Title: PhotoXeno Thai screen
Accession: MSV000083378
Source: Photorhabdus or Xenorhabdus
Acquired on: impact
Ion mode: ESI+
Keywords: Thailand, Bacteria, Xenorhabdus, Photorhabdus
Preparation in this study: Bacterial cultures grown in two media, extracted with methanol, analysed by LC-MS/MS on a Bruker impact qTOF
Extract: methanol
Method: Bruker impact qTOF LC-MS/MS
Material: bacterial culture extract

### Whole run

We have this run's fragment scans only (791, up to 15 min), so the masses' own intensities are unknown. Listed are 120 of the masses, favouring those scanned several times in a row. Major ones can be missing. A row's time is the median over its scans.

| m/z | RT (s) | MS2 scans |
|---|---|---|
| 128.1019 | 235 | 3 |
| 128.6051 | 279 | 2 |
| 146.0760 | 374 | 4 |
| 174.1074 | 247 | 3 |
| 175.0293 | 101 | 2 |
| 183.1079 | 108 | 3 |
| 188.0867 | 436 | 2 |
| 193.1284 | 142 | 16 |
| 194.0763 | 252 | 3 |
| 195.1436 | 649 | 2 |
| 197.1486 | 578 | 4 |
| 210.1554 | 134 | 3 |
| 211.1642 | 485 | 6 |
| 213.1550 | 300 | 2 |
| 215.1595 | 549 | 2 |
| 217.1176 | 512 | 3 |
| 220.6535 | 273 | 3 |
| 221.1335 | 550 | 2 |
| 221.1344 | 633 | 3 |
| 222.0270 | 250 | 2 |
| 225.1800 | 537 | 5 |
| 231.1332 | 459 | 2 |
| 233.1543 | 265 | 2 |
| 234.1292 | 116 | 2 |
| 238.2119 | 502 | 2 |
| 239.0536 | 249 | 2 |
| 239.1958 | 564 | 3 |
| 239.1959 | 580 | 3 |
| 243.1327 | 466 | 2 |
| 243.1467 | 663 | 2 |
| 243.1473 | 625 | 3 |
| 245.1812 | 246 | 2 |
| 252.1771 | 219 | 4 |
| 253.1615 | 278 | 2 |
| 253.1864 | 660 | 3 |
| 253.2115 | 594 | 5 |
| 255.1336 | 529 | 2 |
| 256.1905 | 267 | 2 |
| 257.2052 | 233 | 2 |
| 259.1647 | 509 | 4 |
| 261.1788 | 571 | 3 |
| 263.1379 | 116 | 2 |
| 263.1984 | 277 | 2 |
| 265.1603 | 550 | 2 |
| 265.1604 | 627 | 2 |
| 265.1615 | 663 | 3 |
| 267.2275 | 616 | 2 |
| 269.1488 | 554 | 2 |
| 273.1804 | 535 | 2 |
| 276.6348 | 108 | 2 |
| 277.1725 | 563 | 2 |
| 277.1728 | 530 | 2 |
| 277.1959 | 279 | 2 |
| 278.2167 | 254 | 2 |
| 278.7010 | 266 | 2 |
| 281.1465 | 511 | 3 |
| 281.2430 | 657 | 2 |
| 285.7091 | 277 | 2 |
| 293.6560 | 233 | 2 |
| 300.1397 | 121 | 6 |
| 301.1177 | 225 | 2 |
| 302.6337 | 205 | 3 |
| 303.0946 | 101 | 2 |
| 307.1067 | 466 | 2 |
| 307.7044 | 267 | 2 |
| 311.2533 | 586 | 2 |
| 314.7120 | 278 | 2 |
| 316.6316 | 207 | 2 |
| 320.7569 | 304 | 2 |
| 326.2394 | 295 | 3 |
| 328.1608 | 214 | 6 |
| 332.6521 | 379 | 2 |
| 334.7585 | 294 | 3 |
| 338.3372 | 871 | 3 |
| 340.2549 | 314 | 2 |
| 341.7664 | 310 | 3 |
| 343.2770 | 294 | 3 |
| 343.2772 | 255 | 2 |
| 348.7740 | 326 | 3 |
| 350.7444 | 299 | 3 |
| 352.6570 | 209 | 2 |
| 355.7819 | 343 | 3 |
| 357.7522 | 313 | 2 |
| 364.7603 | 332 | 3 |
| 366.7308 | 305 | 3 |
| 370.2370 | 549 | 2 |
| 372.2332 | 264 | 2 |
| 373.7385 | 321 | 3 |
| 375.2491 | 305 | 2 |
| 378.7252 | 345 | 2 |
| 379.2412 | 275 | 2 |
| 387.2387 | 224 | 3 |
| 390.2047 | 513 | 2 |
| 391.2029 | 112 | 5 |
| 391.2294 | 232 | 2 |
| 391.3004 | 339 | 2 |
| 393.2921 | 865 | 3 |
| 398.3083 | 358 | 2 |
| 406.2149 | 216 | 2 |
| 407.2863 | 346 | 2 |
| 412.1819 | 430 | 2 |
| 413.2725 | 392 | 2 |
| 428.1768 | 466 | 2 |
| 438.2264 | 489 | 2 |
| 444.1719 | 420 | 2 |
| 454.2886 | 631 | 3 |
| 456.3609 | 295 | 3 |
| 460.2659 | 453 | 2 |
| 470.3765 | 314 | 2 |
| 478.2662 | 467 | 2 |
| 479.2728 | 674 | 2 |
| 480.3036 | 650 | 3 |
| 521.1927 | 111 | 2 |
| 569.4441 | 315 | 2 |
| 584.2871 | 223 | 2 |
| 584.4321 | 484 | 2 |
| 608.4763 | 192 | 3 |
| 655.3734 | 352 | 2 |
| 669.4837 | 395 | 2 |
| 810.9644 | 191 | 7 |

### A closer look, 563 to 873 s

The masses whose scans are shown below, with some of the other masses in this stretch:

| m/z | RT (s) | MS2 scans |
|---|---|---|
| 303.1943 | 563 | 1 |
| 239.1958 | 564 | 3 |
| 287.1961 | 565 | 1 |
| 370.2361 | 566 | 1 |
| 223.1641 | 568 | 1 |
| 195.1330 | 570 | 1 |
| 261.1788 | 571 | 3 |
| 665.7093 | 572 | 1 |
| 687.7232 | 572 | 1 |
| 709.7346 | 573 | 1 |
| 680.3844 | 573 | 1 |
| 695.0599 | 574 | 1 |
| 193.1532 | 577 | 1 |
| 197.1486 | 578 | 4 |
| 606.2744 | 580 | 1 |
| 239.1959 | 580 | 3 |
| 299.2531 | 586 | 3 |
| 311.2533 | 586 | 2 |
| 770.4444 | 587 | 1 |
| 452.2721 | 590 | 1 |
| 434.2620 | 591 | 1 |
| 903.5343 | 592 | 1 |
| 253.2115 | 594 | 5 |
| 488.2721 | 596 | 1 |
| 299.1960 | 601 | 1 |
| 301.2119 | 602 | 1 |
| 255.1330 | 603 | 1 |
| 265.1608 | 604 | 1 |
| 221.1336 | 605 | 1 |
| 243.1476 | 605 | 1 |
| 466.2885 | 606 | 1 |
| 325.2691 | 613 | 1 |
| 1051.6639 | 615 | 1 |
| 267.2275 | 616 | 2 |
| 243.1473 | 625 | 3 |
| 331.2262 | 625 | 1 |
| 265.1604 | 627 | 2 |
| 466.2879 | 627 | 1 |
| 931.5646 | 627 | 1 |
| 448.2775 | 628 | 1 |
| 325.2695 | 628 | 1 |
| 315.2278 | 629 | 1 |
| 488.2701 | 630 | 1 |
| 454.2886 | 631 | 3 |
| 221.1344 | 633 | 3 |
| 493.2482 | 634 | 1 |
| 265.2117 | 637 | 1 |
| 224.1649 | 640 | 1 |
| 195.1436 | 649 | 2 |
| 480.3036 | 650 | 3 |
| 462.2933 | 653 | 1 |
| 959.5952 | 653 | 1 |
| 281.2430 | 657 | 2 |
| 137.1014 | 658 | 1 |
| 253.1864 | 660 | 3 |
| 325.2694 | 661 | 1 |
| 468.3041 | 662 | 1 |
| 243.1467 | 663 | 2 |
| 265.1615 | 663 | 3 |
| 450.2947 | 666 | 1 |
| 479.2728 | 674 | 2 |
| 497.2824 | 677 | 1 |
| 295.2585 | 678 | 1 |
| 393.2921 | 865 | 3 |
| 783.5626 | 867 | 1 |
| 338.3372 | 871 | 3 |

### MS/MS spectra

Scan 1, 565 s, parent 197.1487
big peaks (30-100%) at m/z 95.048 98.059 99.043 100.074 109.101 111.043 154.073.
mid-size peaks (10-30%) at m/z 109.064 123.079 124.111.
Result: No annotation.

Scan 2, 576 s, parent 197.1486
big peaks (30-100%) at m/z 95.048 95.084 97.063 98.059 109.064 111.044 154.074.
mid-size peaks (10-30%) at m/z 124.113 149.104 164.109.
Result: Not annotated.

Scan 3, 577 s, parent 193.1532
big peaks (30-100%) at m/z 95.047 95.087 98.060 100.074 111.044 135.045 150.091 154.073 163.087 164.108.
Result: Unassigned.

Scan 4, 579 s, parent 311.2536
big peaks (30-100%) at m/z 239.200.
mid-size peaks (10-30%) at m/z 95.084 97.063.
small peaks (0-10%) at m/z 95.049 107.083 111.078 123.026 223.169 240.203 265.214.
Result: Ion formula probably C19H35O3+. A better scan would help confirm this. (p = 0.71).
Peak formulas, by exact mass: 95.049 C6H7O+ | 95.084 C7H11+ | 97.063 C6H9O+ | 223.169 C14H23O2+ loss of C5H12O | 239.200 C15H27O2+ loss of C4H8O | 265.214 C17H29O2+ loss of C2H6O

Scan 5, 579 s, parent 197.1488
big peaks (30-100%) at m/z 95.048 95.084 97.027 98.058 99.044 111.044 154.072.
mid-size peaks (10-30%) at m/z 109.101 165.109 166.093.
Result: No annotation.

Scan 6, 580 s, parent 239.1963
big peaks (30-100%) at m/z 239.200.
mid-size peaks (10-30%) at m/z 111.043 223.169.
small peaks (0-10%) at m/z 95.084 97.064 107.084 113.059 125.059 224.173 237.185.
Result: Formula candidates: C15H27O2+, score 0.31.

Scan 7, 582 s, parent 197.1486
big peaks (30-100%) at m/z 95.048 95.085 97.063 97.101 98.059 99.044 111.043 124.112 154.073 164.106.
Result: No annotation.

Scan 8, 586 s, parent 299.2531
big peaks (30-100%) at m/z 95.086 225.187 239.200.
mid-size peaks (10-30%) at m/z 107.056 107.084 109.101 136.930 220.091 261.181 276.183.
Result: Ion formula probably C18H35O3+. A better scan would help confirm this.

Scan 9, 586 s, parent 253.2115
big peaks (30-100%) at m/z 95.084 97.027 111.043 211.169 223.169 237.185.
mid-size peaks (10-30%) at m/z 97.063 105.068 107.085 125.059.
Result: Not annotated.

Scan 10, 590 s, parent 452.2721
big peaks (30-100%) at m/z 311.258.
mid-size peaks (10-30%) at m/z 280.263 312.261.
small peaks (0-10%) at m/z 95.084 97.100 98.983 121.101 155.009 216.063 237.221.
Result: Fragments are those of a lysophosphatidylethanolamine. Mass fits LPE 16:1, C21H42NO7P, as [M+H]+.
Peak formulas, by exact mass: 155.009 C3H8O5P+ | 280.263 C18H34NO+ | 311.258 C19H35O3+

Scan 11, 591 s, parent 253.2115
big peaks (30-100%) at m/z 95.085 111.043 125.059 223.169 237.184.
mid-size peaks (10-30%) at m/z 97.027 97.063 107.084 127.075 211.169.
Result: Formula candidates: C16H29O2+, score 0.32.

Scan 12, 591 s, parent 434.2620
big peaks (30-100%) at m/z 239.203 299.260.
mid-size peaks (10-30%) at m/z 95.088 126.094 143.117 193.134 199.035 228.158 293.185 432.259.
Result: A weak lead: LPE 16:1, C21H42NO7P, [M+H-H2O]+. Another ion of the same compound would help confirm this. (p = 0.55).
Peak formulas, by exact mass: 199.035 C5H12O6P+ | 228.158 C12H22NO3+ | 293.185 C14H30O4P+ | 299.260 C18H35O3+

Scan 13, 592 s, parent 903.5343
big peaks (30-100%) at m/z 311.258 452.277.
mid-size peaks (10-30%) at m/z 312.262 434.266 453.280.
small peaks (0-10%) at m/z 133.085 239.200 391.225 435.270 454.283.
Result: Appears at about the same time as scan 10, and together they fit one molecule, C21H42NO7P, as [M+H]+ there and [2M+H]+ here. The ion is then C42H85N2O14P2+.
Peak formulas, by exact mass: 133.085 C6H13O3+ | 239.200 C15H27O2+

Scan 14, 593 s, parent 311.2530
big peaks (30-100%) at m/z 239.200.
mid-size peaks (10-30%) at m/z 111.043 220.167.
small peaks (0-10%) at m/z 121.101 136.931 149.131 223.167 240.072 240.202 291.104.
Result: Composition C19H35O3+; not identified further. Possibly formed in the source. (p = 0.95).
Peak formulas, by exact mass: 111.043 C6H7O2+ | 121.101 C9H13+ | 149.131 C11H17+ | 223.167 C14H23O2+ loss of C5H12O | 239.200 C15H27O2+ loss of C4H8O

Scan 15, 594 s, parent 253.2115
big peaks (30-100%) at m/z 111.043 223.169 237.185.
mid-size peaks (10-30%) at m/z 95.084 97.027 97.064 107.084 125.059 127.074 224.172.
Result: Formula candidates: C16H29O2+, score 0.35.

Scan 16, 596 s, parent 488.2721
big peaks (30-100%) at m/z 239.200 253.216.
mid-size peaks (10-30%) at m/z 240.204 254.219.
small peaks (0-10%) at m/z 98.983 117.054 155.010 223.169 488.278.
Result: C22H44NNaO7P+; most likely C22H44NO7P as [M+Na]+. No structure assigned. A better scan would help confirm this. (p = 0.74).
Peak formulas, by exact mass: 239.200 C15H27O2+ | 253.216 C16H29O2+

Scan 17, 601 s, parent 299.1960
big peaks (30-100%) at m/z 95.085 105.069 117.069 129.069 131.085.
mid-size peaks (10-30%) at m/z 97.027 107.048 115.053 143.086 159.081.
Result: Ion formula probably C20H27O2+. A better scan would help confirm this. (p = 0.58).
Peak formulas, by exact mass: 95.085 C7H11+ | 97.027 C5H5O2+ | 105.069 C8H9+ | 107.048 C7H7O+ | 115.053 C9H7+ | 117.069 C9H9+ | 129.069 C10H9+ | 131.085 C10H11+ | 143.086 C11H11+ | 159.081 C11H11O+

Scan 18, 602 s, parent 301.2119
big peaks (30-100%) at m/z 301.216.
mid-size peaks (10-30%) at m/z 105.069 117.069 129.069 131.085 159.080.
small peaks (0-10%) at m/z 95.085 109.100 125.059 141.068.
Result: Formula candidates: C20H29O2+, score 0.33.

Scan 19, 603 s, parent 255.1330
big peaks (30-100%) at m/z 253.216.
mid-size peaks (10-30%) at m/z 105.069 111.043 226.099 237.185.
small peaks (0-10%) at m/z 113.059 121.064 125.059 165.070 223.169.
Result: Ion formula probably C17H19O2+. This spectrum alone may not be enough to confirm it. Some main peaks are unassigned, so the spectrum may be mixed.

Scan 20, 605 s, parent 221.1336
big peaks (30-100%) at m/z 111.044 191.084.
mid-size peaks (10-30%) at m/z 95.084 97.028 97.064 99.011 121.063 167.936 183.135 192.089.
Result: Not annotated.

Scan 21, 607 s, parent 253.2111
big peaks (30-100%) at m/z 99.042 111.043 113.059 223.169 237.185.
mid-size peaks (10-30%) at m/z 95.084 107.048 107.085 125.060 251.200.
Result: C16H29O2+; most likely C16H28O2 as [M+H]+. No structure assigned. (p = 0.87).
Peak formulas, by exact mass: 95.084 C7H11+ | 99.042 C5H7O2+ | 107.048 C7H7O+ | 107.085 C8H11+ | 111.043 C6H7O2+ | 113.059 C6H9O2+ | 125.060 C7H9O2+ | 223.169 C14H23O2+ loss of C2H6 | 237.185 C15H25O2+ loss of CH4

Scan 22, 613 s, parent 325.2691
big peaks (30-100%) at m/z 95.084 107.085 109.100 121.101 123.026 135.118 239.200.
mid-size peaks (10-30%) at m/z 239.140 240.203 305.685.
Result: Low-mass fragments fit 135.118 C10H15+, 121.101 C9H13+.

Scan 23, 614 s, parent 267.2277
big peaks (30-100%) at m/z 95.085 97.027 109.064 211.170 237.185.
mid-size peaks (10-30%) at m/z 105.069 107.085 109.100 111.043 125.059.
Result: Formula candidates: C17H31O2+, score 0.33.

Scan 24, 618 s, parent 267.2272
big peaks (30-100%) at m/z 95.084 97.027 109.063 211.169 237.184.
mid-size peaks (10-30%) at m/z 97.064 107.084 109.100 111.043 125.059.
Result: Formula candidates: C17H31O2+, score 0.36.

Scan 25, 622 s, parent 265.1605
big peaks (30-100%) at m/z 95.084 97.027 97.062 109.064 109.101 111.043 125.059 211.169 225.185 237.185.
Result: No confident match or formula.

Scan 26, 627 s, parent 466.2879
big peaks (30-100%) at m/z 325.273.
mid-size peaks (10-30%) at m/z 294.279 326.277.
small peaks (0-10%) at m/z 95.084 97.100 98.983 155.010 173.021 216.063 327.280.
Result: LPE 17:1, C22H44NO7P, [M+H]+; lysophosphatidylethanolamine by its class-specific fragments.
Peak formulas, by exact mass: 294.279 C19H36NO+ | 325.273 C20H37O3+

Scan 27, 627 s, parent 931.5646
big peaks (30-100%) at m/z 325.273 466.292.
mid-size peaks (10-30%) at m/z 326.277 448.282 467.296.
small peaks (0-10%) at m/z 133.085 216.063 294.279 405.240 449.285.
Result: Appears at about the same time as scan 26, and the two masses fit one molecule, C22H44NO7P, as [M+H]+ there and [2M+H]+ here. The ion is then C44H89N2O14P2+.
Peak formulas, by exact mass: 133.085 C6H13O3+ | 294.279 C19H36NO+

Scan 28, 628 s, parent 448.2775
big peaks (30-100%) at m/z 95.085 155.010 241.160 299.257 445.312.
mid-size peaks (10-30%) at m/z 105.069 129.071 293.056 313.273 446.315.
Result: Formula candidates: C22H43NO6P+, score 0.18.

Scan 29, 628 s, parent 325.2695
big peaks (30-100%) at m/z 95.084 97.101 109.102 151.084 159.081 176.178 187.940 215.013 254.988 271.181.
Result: Ion formula probably C20H37O3+. Possibly formed in the source. Some main peaks are unassigned, so the spectrum may be mixed.

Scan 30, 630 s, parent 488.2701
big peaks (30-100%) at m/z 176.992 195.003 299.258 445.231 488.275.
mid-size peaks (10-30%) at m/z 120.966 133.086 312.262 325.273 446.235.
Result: Elutes with scan 26, and together they fit one molecule, C22H44NO7P, as [M+H]+ there and [M+Na]+ here. That would make the ion C22H44NNaO7P+.
Peak formulas, by exact mass: 133.086 C6H13O3+ | 299.258 C18H35O3+ | 445.231 C20H39NaO7P+ loss of C2H5N | 488.275 C22H44NNaO7P+ precursor

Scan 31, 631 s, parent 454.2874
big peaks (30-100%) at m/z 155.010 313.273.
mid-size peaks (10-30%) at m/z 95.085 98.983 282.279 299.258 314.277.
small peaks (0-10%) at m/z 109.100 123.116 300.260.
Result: lysophosphatidylethanolamine; LPE 16:0; C21H44NO7P; [M+H]+.
Peak formulas, by exact mass: 95.085 C7H11+ | 98.983 H4O4P+ | 155.010 C3H8O5P+ | 282.279 C18H36NO+ | 299.258 C18H35O3+ | 313.273 C19H37O3+

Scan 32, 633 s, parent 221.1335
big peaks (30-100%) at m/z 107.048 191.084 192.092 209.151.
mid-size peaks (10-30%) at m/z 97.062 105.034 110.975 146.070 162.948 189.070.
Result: No annotation.

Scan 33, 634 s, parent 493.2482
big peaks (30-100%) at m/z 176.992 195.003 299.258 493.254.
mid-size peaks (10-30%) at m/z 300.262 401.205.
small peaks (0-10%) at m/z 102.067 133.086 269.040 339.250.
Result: Lipid LPG 15:0 (C21H43O9P, [M+Na]+); chains and positions are not fixed. (p = 0.91).
Peak formulas, by exact mass: 133.086 C6H13O3+ | 299.258 C18H35O3+ | 493.254 C21H43NaO9P+ precursor

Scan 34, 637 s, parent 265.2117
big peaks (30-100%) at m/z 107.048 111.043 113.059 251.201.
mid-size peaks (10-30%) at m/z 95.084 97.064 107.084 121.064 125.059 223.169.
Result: Formula candidates: C17H29O2+, score 0.30.

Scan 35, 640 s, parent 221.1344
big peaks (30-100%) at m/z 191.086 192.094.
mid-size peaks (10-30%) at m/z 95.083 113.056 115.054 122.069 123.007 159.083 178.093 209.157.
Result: Unassigned.

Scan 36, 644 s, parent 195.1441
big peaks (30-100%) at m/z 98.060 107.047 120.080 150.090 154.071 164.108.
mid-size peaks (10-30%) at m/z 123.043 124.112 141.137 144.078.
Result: Low-mass fragments fit 141.137 C8H17N2+.

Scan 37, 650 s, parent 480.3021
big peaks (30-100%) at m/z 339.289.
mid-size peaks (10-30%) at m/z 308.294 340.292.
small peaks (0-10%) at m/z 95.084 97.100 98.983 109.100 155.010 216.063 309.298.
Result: C23H47NO7P+; most likely C23H46NO7P as [M+H]+. No structure assigned. (p = 0.97). Class: Glycerophospholipids.
Peak formulas, by exact mass: 95.084 C7H11+ | 97.100 C7H13+ | 155.010 C3H8O5P+ | 308.294 C20H38NO+ | 339.289 C21H39O3+

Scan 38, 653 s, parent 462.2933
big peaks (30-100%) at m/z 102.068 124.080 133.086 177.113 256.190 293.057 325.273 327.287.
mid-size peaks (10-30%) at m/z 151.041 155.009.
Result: A weak lead: LPE 18:1, C23H46NO7P, [M+H-H2O]+. Another ion of the same compound would help confirm this. (p = 0.56).
Peak formulas, by exact mass: 155.009 C3H8O5P+ | 256.190 C14H26NO3+ | 325.273 C20H37O3+ | 327.287 C20H39O3+

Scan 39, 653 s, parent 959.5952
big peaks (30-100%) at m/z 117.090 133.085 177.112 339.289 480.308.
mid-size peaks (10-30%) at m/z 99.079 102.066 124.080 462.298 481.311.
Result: Elutes with scan 38, and together they fit one molecule, C23H46NO7P, as [M+H-H2O]+ there and [2M+H]+ here. That would make the ion C46H93N2O14P2+.
Peak formulas, by exact mass: 99.079 C6H11O+ | 117.090 C6H13O2+ | 133.085 C6H13O3+

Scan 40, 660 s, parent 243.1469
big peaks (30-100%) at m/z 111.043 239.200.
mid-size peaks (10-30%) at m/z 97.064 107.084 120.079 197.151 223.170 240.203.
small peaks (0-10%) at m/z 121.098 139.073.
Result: Unassigned.

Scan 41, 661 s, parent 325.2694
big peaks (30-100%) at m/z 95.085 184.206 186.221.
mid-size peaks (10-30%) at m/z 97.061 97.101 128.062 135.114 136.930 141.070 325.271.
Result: Low-mass fragments fit 97.101 C7H13+.

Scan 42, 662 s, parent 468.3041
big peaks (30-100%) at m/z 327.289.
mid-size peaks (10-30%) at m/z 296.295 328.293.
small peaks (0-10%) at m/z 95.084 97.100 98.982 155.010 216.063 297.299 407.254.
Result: [M+H]+ of LPE 17:0, C22H46NO7P (rule-based lipid annotation).
Peak formulas, by exact mass: 296.295 C19H38NO+ | 327.289 C20H39O3+

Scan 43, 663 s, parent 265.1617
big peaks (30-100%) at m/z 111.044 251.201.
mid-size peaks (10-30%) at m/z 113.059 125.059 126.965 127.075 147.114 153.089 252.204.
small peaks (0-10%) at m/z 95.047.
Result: Unassigned.

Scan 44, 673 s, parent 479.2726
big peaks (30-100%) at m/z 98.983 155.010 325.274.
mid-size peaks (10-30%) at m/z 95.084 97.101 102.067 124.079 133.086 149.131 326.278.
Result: Ion formula probably C23H44O8P+. (p = 0.71).
Peak formulas, by exact mass: 95.084 C7H11+ | 97.101 C7H13+ | 98.983 H4O4P+ | 133.086 C6H13O3+ | 149.131 C11H17+ | 325.274 C20H37O3+

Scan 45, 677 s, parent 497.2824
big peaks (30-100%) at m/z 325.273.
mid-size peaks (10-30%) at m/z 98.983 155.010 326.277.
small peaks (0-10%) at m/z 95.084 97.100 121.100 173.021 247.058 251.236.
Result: C23H46O9P+; most likely C23H45O9P as [M+H]+. No structure assigned. (p = 0.98). Class: Glycerophospholipids.
Peak formulas, by exact mass: 95.084 C7H11+ | 98.983 H4O4P+ | 325.273 C20H37O3+

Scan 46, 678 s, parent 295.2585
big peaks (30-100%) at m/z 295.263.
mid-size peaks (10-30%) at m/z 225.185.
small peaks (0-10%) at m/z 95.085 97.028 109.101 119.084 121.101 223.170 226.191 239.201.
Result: Low-mass fragments fit 95.085 C7H11+. Formula candidates: C19H35O2+, score 0.38.

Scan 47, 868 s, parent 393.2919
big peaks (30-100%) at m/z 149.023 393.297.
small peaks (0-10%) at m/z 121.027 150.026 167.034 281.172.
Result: C22H42NaO4+; most likely C22H42O4 as [M+Na]+. No structure assigned.

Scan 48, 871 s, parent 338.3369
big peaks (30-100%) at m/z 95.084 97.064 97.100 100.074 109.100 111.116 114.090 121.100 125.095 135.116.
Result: A weak lead: FA 22:1 amide, C22H43NO, [M+H]+. (p = 0.50).
Peak formulas, by exact mass: 95.084 C7H11+ | 97.064 C6H9O+ | 97.100 C7H13+ | 100.074 C5H10NO+ | 109.100 C8H13+ | 111.116 C8H15+ | 114.090 C6H12NO+ | 121.100 C9H13+ | 125.095 C8H13O+ | 135.116 C10H15+

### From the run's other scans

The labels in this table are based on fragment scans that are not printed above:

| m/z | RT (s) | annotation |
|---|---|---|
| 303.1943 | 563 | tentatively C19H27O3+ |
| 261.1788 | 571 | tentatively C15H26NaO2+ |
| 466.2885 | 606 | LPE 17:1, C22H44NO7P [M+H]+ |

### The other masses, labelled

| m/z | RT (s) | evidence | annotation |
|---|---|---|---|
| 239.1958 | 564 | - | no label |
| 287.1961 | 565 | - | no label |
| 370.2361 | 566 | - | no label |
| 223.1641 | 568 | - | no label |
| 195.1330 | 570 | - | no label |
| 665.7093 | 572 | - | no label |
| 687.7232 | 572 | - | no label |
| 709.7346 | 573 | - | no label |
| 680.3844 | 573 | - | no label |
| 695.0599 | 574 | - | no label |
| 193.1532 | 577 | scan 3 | no label |
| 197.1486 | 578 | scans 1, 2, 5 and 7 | no label |
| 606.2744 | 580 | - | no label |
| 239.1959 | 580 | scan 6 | no label |
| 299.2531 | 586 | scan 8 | tentatively C18H35O3+ |
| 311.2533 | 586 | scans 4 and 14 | tentatively C19H35O3+ |
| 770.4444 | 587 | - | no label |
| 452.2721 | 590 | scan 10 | LPE 16:1, C21H42NO7P [M+H]+ |
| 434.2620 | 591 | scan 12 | tentatively LPE 16:1, C21H42NO7P [M+H-H2O]+ |
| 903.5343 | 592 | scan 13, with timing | probably [2M+H]+ of the molecule that gives 452.2721 (LPE 16:1) |
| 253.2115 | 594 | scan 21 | probably C16H28O2 [M+H]+ |
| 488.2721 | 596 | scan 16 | probably C22H44NO7P [M+Na]+ |
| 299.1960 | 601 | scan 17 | tentatively C20H27O2+ |
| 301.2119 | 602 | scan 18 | no label |
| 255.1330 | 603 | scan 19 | tentatively C17H19O2+ (the spectrum may be mixed) |
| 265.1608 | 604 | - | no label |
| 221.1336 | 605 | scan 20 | no label |
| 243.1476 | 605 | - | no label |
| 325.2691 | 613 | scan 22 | no label |
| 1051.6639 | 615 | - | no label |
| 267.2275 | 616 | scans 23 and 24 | no label |
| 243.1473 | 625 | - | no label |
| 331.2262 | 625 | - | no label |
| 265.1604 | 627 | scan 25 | no label |
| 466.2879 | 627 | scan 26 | LPE 17:1, C22H44NO7P [M+H]+ |
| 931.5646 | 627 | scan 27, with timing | probably [2M+H]+ of the molecule that gives 466.2879 (LPE 17:1) |
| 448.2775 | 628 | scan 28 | no label |
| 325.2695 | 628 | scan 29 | tentatively C20H37O3+ (the spectrum may be mixed) |
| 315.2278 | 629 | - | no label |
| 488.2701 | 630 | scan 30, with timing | probably [M+Na]+ of the molecule that gives 466.2879 (LPE 17:1) |
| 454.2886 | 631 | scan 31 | LPE 16:0, C21H44NO7P [M+H]+ |
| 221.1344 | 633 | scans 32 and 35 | no label |
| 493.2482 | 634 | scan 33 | LPG 15:0, C21H43O9P [M+Na]+ |
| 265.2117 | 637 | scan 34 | no label |
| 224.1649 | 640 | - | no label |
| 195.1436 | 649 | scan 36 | no label |
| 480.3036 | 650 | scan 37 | probably C23H46NO7P [M+H]+ |
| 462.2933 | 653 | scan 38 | tentatively LPE 18:1, C23H46NO7P [M+H-H2O]+ |
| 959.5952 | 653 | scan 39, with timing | probably [2M+H]+ of the molecule that gives 462.2933 (tentatively LPE 18:1) |
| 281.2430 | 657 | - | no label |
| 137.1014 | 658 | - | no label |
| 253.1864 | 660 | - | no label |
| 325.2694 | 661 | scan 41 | no label |
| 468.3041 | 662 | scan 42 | LPE 17:0, C22H46NO7P [M+H]+ |
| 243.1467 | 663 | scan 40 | no label |
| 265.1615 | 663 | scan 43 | no label |
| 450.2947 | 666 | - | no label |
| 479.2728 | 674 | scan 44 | tentatively C23H44O8P+ |
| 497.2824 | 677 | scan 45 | probably C23H45O9P [M+H]+ |
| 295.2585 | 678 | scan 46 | no label |
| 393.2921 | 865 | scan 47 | probably C22H42O4 [M+Na]+ |
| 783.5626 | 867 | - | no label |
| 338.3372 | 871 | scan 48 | tentatively FA 22:1 amide, C22H43NO [M+H]+, usually a lab contaminant |

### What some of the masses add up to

- At 590 s, 2 masses probably come from one molecule, LPE 16:1 (C21H42NO7P): 452.2721 [M+H]+ and 903.5343 [2M+H]+.
- At 627 s, 3 masses probably come from one molecule, LPE 17:1 (C22H44NO7P): 466.2879 [M+H]+, 488.2701 [M+Na]+ and 931.5646 [2M+H]+.
- At 653 s, 2 masses probably come from one molecule, tentatively LPE 18:1 (C23H46NO7P): 462.2933 [M+H-H2O]+ and 959.5952 [2M+H]+.